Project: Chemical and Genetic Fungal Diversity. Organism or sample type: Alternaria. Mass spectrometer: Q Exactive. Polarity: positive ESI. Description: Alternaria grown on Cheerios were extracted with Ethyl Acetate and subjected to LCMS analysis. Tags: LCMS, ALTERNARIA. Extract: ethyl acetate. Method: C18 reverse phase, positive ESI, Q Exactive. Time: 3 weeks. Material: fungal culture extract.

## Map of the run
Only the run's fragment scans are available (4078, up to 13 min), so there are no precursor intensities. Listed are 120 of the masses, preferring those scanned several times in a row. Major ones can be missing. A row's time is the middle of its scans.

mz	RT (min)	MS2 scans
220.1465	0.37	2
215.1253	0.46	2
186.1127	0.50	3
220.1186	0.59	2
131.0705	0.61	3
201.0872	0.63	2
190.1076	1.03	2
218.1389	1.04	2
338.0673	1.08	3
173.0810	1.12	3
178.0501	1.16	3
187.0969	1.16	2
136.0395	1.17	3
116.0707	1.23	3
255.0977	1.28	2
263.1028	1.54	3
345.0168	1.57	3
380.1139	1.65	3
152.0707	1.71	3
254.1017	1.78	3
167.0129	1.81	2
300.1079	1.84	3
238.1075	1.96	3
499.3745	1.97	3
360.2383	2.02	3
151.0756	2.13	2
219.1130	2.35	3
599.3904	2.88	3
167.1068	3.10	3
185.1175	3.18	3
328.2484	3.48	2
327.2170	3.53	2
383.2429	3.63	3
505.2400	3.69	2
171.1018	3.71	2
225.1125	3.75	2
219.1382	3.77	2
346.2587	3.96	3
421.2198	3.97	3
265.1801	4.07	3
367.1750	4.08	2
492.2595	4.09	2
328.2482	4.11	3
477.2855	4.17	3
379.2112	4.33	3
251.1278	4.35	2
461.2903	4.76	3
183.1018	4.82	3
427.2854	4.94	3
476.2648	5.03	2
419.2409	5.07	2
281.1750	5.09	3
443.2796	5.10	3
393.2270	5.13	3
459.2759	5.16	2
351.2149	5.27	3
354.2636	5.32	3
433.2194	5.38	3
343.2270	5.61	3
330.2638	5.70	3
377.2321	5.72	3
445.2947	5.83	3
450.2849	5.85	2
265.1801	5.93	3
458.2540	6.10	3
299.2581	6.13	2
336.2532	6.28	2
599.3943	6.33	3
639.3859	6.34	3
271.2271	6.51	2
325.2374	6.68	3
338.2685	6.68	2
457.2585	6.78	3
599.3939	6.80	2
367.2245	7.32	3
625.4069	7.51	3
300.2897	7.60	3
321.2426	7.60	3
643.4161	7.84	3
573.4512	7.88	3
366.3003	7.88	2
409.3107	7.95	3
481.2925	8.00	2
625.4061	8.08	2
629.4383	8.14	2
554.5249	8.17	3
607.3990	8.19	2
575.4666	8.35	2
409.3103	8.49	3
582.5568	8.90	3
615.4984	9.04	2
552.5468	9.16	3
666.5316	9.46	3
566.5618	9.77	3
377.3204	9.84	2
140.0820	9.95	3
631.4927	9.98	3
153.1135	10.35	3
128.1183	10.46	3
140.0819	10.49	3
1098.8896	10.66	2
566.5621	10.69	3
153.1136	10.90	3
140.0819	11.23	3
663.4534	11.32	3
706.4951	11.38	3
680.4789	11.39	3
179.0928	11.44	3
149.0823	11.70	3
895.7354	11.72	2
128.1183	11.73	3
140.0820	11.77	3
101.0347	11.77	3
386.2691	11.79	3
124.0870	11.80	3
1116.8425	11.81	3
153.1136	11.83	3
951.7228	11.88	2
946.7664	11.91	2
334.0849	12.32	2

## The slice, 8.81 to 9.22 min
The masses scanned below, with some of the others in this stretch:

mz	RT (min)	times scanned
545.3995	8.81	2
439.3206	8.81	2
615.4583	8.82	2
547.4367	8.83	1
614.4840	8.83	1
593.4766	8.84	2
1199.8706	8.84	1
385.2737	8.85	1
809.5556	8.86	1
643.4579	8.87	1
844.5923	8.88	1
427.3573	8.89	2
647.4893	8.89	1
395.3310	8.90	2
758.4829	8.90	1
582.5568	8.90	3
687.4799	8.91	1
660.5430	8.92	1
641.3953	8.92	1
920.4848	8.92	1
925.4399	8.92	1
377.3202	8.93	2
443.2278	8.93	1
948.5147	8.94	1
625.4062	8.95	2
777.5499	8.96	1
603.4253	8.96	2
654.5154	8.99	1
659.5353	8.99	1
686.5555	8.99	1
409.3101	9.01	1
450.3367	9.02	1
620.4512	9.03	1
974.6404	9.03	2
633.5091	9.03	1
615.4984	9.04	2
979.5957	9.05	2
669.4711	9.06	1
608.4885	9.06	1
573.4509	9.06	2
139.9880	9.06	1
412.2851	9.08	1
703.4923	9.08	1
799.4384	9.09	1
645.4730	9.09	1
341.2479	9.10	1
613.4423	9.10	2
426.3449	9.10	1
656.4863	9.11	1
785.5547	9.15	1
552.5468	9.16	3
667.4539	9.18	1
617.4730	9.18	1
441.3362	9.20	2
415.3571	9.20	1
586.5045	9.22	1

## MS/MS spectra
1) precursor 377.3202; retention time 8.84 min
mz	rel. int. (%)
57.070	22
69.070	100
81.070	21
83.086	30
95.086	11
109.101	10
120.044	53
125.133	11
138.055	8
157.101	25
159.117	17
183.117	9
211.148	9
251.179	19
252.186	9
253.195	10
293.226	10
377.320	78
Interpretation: Ion C28H41+, likely [M+H-2H2O]+ of C28H44O2; structure open. Class: Steroids and steroid derivatives.
Peak formulas, by exact mass: 57.070 C4H9+; 69.070 C5H9+; 81.070 C6H9+; 83.086 C6H11+; 95.086 C7H11+; 109.101 C8H13+; 125.133 C9H17+; 157.101 C12H13+; 159.117 C12H15+; 183.117 C14H15+; 211.148 C16H19+; 251.179 C19H23+; 253.195 C19H25+; 293.226 C22H29+ (C6H12 lost); 377.320 C28H41+ (precursor)
Ranked candidates for C28H44O2 [M+H-2H2O]+: 5,6-Epoxyergosterol, CC(C)C(C)C=CC(C)C1CCC2C3=CC4OC45CC(O)CCC5(C)C3CCC21C (0.20); CC(C)C(C)C=CC(C)C1CCC2C3=CCC4(O)CC(O)CCC4(C)C3=CCC21C (in silico) (0.04); CC(C)C(C)C=CC(C)C1CCC2C3=CC(O)C4=CC(O)CCC4(C)C3CCC21C (in silico) (0.04); other (0.72)

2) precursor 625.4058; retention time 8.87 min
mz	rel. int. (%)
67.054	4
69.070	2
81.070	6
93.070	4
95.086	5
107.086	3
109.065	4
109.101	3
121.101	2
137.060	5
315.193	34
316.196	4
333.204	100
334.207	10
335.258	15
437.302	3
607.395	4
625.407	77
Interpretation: Small ions: 95.086 C7H11+, 81.070 C6H9+.

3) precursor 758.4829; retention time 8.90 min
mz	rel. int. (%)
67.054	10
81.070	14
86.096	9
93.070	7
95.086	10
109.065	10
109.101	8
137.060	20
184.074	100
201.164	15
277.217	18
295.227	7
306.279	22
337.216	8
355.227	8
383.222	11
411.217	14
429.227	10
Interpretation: Candidate ion formulas, none certain: C43H68NO10+, score 0.36. Small ions: 137.060 C8H9O2+, 109.101 C8H13+, 109.065 C7H9O+, 95.086 C7H11+, 93.070 C7H9+, 86.096 C5H12N+, 81.070 C6H9+, 67.054 C5H7+.

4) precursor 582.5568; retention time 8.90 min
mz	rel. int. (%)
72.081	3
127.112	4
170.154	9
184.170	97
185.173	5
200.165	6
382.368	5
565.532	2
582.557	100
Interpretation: Best ion formula, uncertain: C35H72N3O3+. A better scan would help confirm this.
Peak formulas, by exact mass: 127.112 C8H15O+; 170.154 C10H20NO+; 184.170 C11H22NO+; 200.165 C11H22NO2+; 382.368 C24H48NO2+; 582.557 C35H72N3O3+ (precursor)

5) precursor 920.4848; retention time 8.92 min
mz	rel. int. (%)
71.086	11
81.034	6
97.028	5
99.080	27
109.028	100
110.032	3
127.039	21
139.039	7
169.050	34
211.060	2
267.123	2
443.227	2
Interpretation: Ion C44H74NO19+, likely [M+NH4]+ of C44H70O19; structure open. Class: Saccharolipids.
Peak formulas, by exact mass: 71.086 C5H11+; 81.034 C5H5O+; 97.028 C5H5O2+; 99.080 C6H11O+; 109.028 C6H5O2+; 127.039 C6H7O3+; 139.039 C7H7O3+; 169.050 C8H9O4+

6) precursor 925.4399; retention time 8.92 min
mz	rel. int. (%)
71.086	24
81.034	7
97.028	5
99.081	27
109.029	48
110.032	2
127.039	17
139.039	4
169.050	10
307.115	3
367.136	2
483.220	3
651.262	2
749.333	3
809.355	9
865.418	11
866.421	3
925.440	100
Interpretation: Appears at about the same time as scan 5, and the two masses fit one molecule, C44H70O19, as [M+NH4]+ there and [M+Na]+ here. So this ion is probably C44H70NaO19+.
Peak formulas, by exact mass: 71.086 C5H11+; 81.034 C5H5O+; 97.028 C5H5O2+; 99.081 C6H11O+; 109.029 C6H5O2+; 127.039 C6H7O3+; 139.039 C7H7O3+; 169.050 C8H9O4+; 307.115 C14H20NaO6+; 367.136 C16H24NaO8+; 483.220 C22H36NaO10+; 651.262 C30H44NaO14+; 749.333 C36H54NaO15+; 809.355 C38H58NaO17+; 865.418 C42H66NaO17+ (C2H4O2 lost); 925.440 C44H70NaO19+ (precursor)

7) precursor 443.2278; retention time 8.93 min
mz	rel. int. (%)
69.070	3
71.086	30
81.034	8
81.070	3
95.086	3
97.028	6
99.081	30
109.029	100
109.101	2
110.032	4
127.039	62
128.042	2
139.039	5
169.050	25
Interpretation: Composition C22H35O9+; not identified further.
Peak formulas, by exact mass: 71.086 C5H11+; 81.034 C5H5O+; 97.028 C5H5O2+; 99.081 C6H11O+; 109.029 C6H5O2+; 127.039 C6H7O3+; 139.039 C7H7O3+; 169.050 C8H9O4+

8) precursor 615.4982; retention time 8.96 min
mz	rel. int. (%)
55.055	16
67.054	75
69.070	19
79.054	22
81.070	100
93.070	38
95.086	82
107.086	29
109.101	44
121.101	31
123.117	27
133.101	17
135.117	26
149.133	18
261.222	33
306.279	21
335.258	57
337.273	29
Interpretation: Composition C39H67O5+; not identified further. Class: Glycerolipids.
Peak formulas, by exact mass: 55.055 C4H7+; 67.054 C5H7+; 69.070 C5H9+; 79.054 C6H7+; 81.070 C6H9+; 93.070 C7H9+; 95.086 C7H11+; 107.086 C8H11+; 109.101 C8H13+; 123.117 C9H15+; 135.117 C10H15+; 149.133 C11H17+; 261.222 C18H29O+; 335.258 C21H35O3+; 337.273 C21H37O3+

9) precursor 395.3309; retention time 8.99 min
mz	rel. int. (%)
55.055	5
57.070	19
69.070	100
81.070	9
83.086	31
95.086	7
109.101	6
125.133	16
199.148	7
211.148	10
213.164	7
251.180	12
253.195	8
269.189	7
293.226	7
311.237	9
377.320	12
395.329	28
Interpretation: Elutes with scan 1, and the two masses fit one molecule, C28H44O2, as [M+H-2H2O]+ there and [M+H-H2O]+ here. So this ion is probably C28H43O+.
Peak formulas, by exact mass: 55.055 C4H7+; 57.070 C4H9+; 69.070 C5H9+; 81.070 C6H9+; 83.086 C6H11+; 95.086 C7H11+; 109.101 C8H13+; 125.133 C9H17+; 199.148 C15H19+; 211.148 C16H19+; 213.164 C16H21+; 251.180 C19H23+; 253.195 C19H25+; 293.226 C22H29+; 311.237 C22H31O+ (C6H12 lost); 377.320 C28H41+ (H2O lost); 395.329 C28H43O+ (precursor)
Ranked candidates: CC(C)C(C)C=CC(C)C1CC=C2C3=C(CCC21C)C1(C)CCC(O)CC1=CC3 as [M+H]+ (0.34); Cerevisterol, CC(C)C(C)C=CC(C)C1CCC2C3=CC(O)C4(O)CC(O)CCC4(C)C3CCC21C as [M+H-2H2O]+ (0.14); other (0.52)

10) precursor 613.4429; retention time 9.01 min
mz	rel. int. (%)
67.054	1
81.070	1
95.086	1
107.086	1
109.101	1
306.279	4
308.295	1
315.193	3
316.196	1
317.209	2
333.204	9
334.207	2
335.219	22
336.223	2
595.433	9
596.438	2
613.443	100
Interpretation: Ion C36H62NaO6+, likely [M+Na]+ of C36H62O6; structure open. A better scan would help confirm this.
Peak formulas, by exact mass: 81.070 C6H9+; 95.086 C7H11+; 315.193 C18H28NaO3+; 317.209 C18H30NaO3+; 333.204 C18H30NaO4+; 335.219 C18H32NaO4+; 595.433 C36H60NaO5+ (H2O lost); 613.443 C36H62NaO6+ (precursor)

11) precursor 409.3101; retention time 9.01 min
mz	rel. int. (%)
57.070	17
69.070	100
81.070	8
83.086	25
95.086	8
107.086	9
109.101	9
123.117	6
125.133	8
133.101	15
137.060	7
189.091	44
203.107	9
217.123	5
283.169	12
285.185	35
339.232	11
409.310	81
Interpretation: Composition C28H41O2+; not identified further. Class: Steroids and steroid derivatives.
Peak formulas, by exact mass: 57.070 C4H9+; 69.070 C5H9+; 81.070 C6H9+; 83.086 C6H11+; 95.086 C7H11+; 107.086 C8H11+; 109.101 C8H13+; 123.117 C9H15+; 125.133 C9H17+; 137.060 C8H9O2+; 189.091 C12H13O2+; 203.107 C13H15O2+; 217.123 C14H17O2+; 283.169 C19H23O2+; 285.185 C19H25O2+; 339.232 C23H31O2+ (C5H10 lost); 409.310 C28H41O2+ (precursor)

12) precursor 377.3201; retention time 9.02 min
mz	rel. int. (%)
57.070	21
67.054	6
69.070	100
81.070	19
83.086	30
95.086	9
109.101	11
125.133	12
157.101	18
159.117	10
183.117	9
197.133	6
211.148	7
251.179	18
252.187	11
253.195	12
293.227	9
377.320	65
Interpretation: Composition C28H41+; not identified further. Class: Steroids and steroid derivatives.
Peak formulas, by exact mass: 57.070 C4H9+; 67.054 C5H7+; 69.070 C5H9+; 81.070 C6H9+; 83.086 C6H11+; 95.086 C7H11+; 109.101 C8H13+; 125.133 C9H17+; 157.101 C12H13+; 159.117 C12H15+; 183.117 C14H15+; 197.133 C15H17+; 211.148 C16H19+; 251.179 C19H23+; 252.187 C19H24+•; 253.195 C19H25+; 293.227 C22H29+ (C6H12 lost); 377.320 C28H41+ (precursor)

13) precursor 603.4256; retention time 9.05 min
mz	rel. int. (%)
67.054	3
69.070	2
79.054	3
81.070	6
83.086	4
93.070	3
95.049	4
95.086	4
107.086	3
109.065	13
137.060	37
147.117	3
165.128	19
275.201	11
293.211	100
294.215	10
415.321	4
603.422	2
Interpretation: Best ion formula, uncertain: C36H59O7+.
Peak formulas, by exact mass: 81.070 C6H9+; 95.049 C6H7O+; 109.065 C7H9O+; 137.060 C8H9O2+; 165.128 C11H17O+; 275.201 C18H27O2+; 293.211 C18H29O3+; 415.321 C27H43O3+; 603.422 C36H59O7+ (precursor)

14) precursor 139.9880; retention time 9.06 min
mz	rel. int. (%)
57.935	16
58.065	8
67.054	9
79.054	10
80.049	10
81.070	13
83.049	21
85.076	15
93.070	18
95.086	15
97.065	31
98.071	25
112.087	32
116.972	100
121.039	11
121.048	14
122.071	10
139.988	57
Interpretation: Unassigned.

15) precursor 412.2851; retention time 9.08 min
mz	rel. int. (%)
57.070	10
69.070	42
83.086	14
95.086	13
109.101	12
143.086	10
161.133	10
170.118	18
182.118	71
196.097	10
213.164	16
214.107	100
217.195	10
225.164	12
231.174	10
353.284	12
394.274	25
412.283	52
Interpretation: Composition C26H38NO3+; not identified further. Class: Prenol lipids.
Peak formulas, by exact mass: 57.070 C4H9+; 69.070 C5H9+; 83.086 C6H11+; 95.086 C7H11+; 109.101 C8H13+; 143.086 C11H11+; 161.133 C12H17+; 170.118 C9H16NO2+; 182.118 C10H16NO2+; 196.097 C10H14NO3+; 213.164 C16H21+; 217.195 C16H25+; 225.164 C17H21+; 231.174 C16H23O+; 353.284 C25H37O+ (CHNO2 lost); 394.274 C26H36NO2+ (H2O lost); 412.283 C26H38NO3+ (precursor)

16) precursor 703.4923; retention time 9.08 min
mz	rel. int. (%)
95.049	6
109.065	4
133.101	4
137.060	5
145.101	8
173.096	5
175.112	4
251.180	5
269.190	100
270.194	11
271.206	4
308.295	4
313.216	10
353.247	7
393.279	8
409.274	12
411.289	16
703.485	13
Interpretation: Small ions: 145.101 C11H13+, 95.049 C6H7O+.

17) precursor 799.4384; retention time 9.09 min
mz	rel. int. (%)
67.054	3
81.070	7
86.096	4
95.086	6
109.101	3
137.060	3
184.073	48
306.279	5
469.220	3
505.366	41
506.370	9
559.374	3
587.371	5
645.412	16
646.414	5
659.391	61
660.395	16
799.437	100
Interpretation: Small ions: 109.101 C8H13+, 95.086 C7H11+, 86.096 C5H12N+, 81.070 C6H9+, 67.054 C5H7+.

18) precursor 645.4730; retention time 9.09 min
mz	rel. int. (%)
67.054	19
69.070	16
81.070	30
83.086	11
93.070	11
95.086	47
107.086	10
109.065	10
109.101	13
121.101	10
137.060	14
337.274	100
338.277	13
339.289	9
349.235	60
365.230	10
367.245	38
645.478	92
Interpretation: Small ions: 109.101 C8H13+, 109.065 C7H9O+, 107.086 C8H11+, 95.086 C7H11+, 93.070 C7H9+, 83.086 C6H11+, 81.070 C6H9+, 69.070 C5H9+, 67.054 C5H7+.

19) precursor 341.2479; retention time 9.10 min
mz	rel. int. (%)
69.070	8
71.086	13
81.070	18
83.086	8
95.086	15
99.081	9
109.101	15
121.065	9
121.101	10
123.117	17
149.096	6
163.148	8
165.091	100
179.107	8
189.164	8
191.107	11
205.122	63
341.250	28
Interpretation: Composition C23H33O2+; not identified further.
Peak formulas, by exact mass: 69.070 C5H9+; 71.086 C5H11+; 81.070 C6H9+; 83.086 C6H11+; 95.086 C7H11+; 99.081 C6H11O+; 109.101 C8H13+; 121.065 C8H9O+; 123.117 C9H15+; 149.096 C10H13O+; 163.148 C12H19+; 165.091 C10H13O2+; 179.107 C11H15O2+; 189.164 C14H21+; 191.107 C12H15O2+; 205.122 C13H17O2+; 341.250 C23H33O2+ (precursor)

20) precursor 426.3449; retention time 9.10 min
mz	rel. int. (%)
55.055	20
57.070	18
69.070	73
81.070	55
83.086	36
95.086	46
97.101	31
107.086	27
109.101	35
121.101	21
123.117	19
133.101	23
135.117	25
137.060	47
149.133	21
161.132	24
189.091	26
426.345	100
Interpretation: Best ion formula, uncertain: C29H45O2+. What was isolated is the M+1 isotope of that ion.

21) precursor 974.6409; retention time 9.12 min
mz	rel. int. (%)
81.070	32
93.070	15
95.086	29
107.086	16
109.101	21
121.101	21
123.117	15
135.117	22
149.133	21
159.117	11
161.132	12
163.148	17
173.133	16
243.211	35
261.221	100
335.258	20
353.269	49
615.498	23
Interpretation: Small ions: 173.133 C13H17+, 163.148 C12H19+, 161.132 C12H17+, 159.117 C12H15+, 149.133 C11H17+, 135.117 C10H15+, 123.117 C9H15+, 109.101 C8H13+, 107.086 C8H11+, 95.086 C7H11+, 93.070 C7H9+, 81.070 C6H9+.

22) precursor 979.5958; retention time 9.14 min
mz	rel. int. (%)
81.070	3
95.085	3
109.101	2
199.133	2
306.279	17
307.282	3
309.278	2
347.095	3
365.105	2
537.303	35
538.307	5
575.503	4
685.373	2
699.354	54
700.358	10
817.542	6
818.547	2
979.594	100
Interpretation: Precursor loses C6H10O5 to 817.542. Small ions: 95.085 C7H11+, 81.070 C6H9+.

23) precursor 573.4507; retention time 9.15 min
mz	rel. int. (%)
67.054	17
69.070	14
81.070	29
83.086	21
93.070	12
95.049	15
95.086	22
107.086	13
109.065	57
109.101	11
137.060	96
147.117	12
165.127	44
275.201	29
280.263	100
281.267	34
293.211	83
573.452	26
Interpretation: Best ion formula, uncertain: C36H61O5+.
Peak formulas, by exact mass: 67.054 C5H7+; 69.070 C5H9+; 81.070 C6H9+; 83.086 C6H11+; 93.070 C7H9+; 95.049 C6H7O+; 95.086 C7H11+; 107.086 C8H11+; 109.065 C7H9O+; 109.101 C8H13+; 137.060 C8H9O2+; 147.117 C11H15+; 165.127 C11H17O+; 275.201 C18H27O2+; 293.211 C18H29O3+; 573.452 C36H61O5+ (precursor)

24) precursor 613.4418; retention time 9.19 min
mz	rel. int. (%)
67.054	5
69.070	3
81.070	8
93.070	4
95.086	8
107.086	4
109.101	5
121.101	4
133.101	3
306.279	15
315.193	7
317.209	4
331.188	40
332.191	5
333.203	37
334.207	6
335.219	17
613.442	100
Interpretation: Small ions: 109.101 C8H13+, 107.086 C8H11+, 95.086 C7H11+, 93.070 C7H9+, 81.070 C6H9+, 69.070 C5H9+, 67.054 C5H7+.

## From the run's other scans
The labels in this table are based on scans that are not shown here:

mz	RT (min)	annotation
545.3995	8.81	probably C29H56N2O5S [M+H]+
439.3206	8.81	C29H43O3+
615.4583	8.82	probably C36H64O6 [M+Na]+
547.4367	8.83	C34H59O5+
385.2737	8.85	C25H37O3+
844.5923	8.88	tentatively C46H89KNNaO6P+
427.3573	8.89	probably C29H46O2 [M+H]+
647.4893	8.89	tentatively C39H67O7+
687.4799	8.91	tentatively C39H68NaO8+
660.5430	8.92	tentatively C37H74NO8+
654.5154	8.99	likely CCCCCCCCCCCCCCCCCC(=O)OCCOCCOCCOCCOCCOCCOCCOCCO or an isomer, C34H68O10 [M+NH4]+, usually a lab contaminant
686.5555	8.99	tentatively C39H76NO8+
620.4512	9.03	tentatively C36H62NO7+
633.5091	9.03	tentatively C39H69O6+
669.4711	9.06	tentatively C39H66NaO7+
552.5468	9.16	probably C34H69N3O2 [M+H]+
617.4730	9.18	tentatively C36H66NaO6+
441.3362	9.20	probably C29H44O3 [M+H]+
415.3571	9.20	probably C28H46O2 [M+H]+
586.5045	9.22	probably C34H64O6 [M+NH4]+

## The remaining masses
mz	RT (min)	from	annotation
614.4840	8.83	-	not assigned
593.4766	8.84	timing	probably [M+H]+ of the molecule that gives 615.4583 (C36H64O6)
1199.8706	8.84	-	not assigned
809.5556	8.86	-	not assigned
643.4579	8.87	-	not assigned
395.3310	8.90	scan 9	probably C28H42O [M+H]+
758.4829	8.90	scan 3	not assigned
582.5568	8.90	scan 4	tentatively C35H72N3O3+
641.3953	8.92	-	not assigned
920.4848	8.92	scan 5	probably C44H70O19 [M+NH4]+
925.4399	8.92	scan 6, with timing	probably [M+Na]+ of the molecule that gives 920.4848 (C44H70O19)
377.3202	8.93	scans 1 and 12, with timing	probably [M+H-H2O]+ of the molecule that gives 395.3310 (C28H42O)
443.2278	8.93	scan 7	C22H35O9+
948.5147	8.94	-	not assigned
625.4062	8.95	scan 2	not assigned
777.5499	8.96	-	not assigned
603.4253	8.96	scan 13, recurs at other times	tentatively C36H59O7+ (perhaps background, or a peak's tail)
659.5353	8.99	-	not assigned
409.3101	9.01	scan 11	C28H41O2+
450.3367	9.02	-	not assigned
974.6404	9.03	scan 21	not assigned
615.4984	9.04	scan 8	C39H67O5+
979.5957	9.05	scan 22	not assigned
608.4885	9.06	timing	probably [M+NH4]+ of the molecule that gives 613.4423 (C36H62O6)
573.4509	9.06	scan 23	tentatively C36H61O5+
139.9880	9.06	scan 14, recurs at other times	not assigned (perhaps background, or a peak's tail)
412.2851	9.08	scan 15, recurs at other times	C26H38NO3+ (perhaps background, or a peak's tail)
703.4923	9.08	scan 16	not assigned
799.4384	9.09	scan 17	not assigned
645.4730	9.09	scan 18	not assigned
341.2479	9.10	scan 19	C23H33O2+
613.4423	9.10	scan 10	probably C36H62O6 [M+Na]+
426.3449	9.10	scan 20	perhaps an isotope peak of C29H45O2+
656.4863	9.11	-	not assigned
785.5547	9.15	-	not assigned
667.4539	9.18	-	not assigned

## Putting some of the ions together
- At 8.82 min, 2 masses probably come from one molecule, C36H64O6: 615.4583 [M+Na]+ and 593.4766 [M+H]+.
- At 8.90 min, 2 masses probably come from one molecule, C28H42O: 395.3310 [M+H]+ and 377.3202 [M+H-H2O]+.
- At 8.92 min, 2 masses probably come from one molecule, C44H70O19: 920.4848 [M+NH4]+ and 925.4399 [M+Na]+.
- At 9.10 min, 2 masses probably come from one molecule, C36H62O6: 613.4423 [M+Na]+ and 608.4885 [M+NH4]+.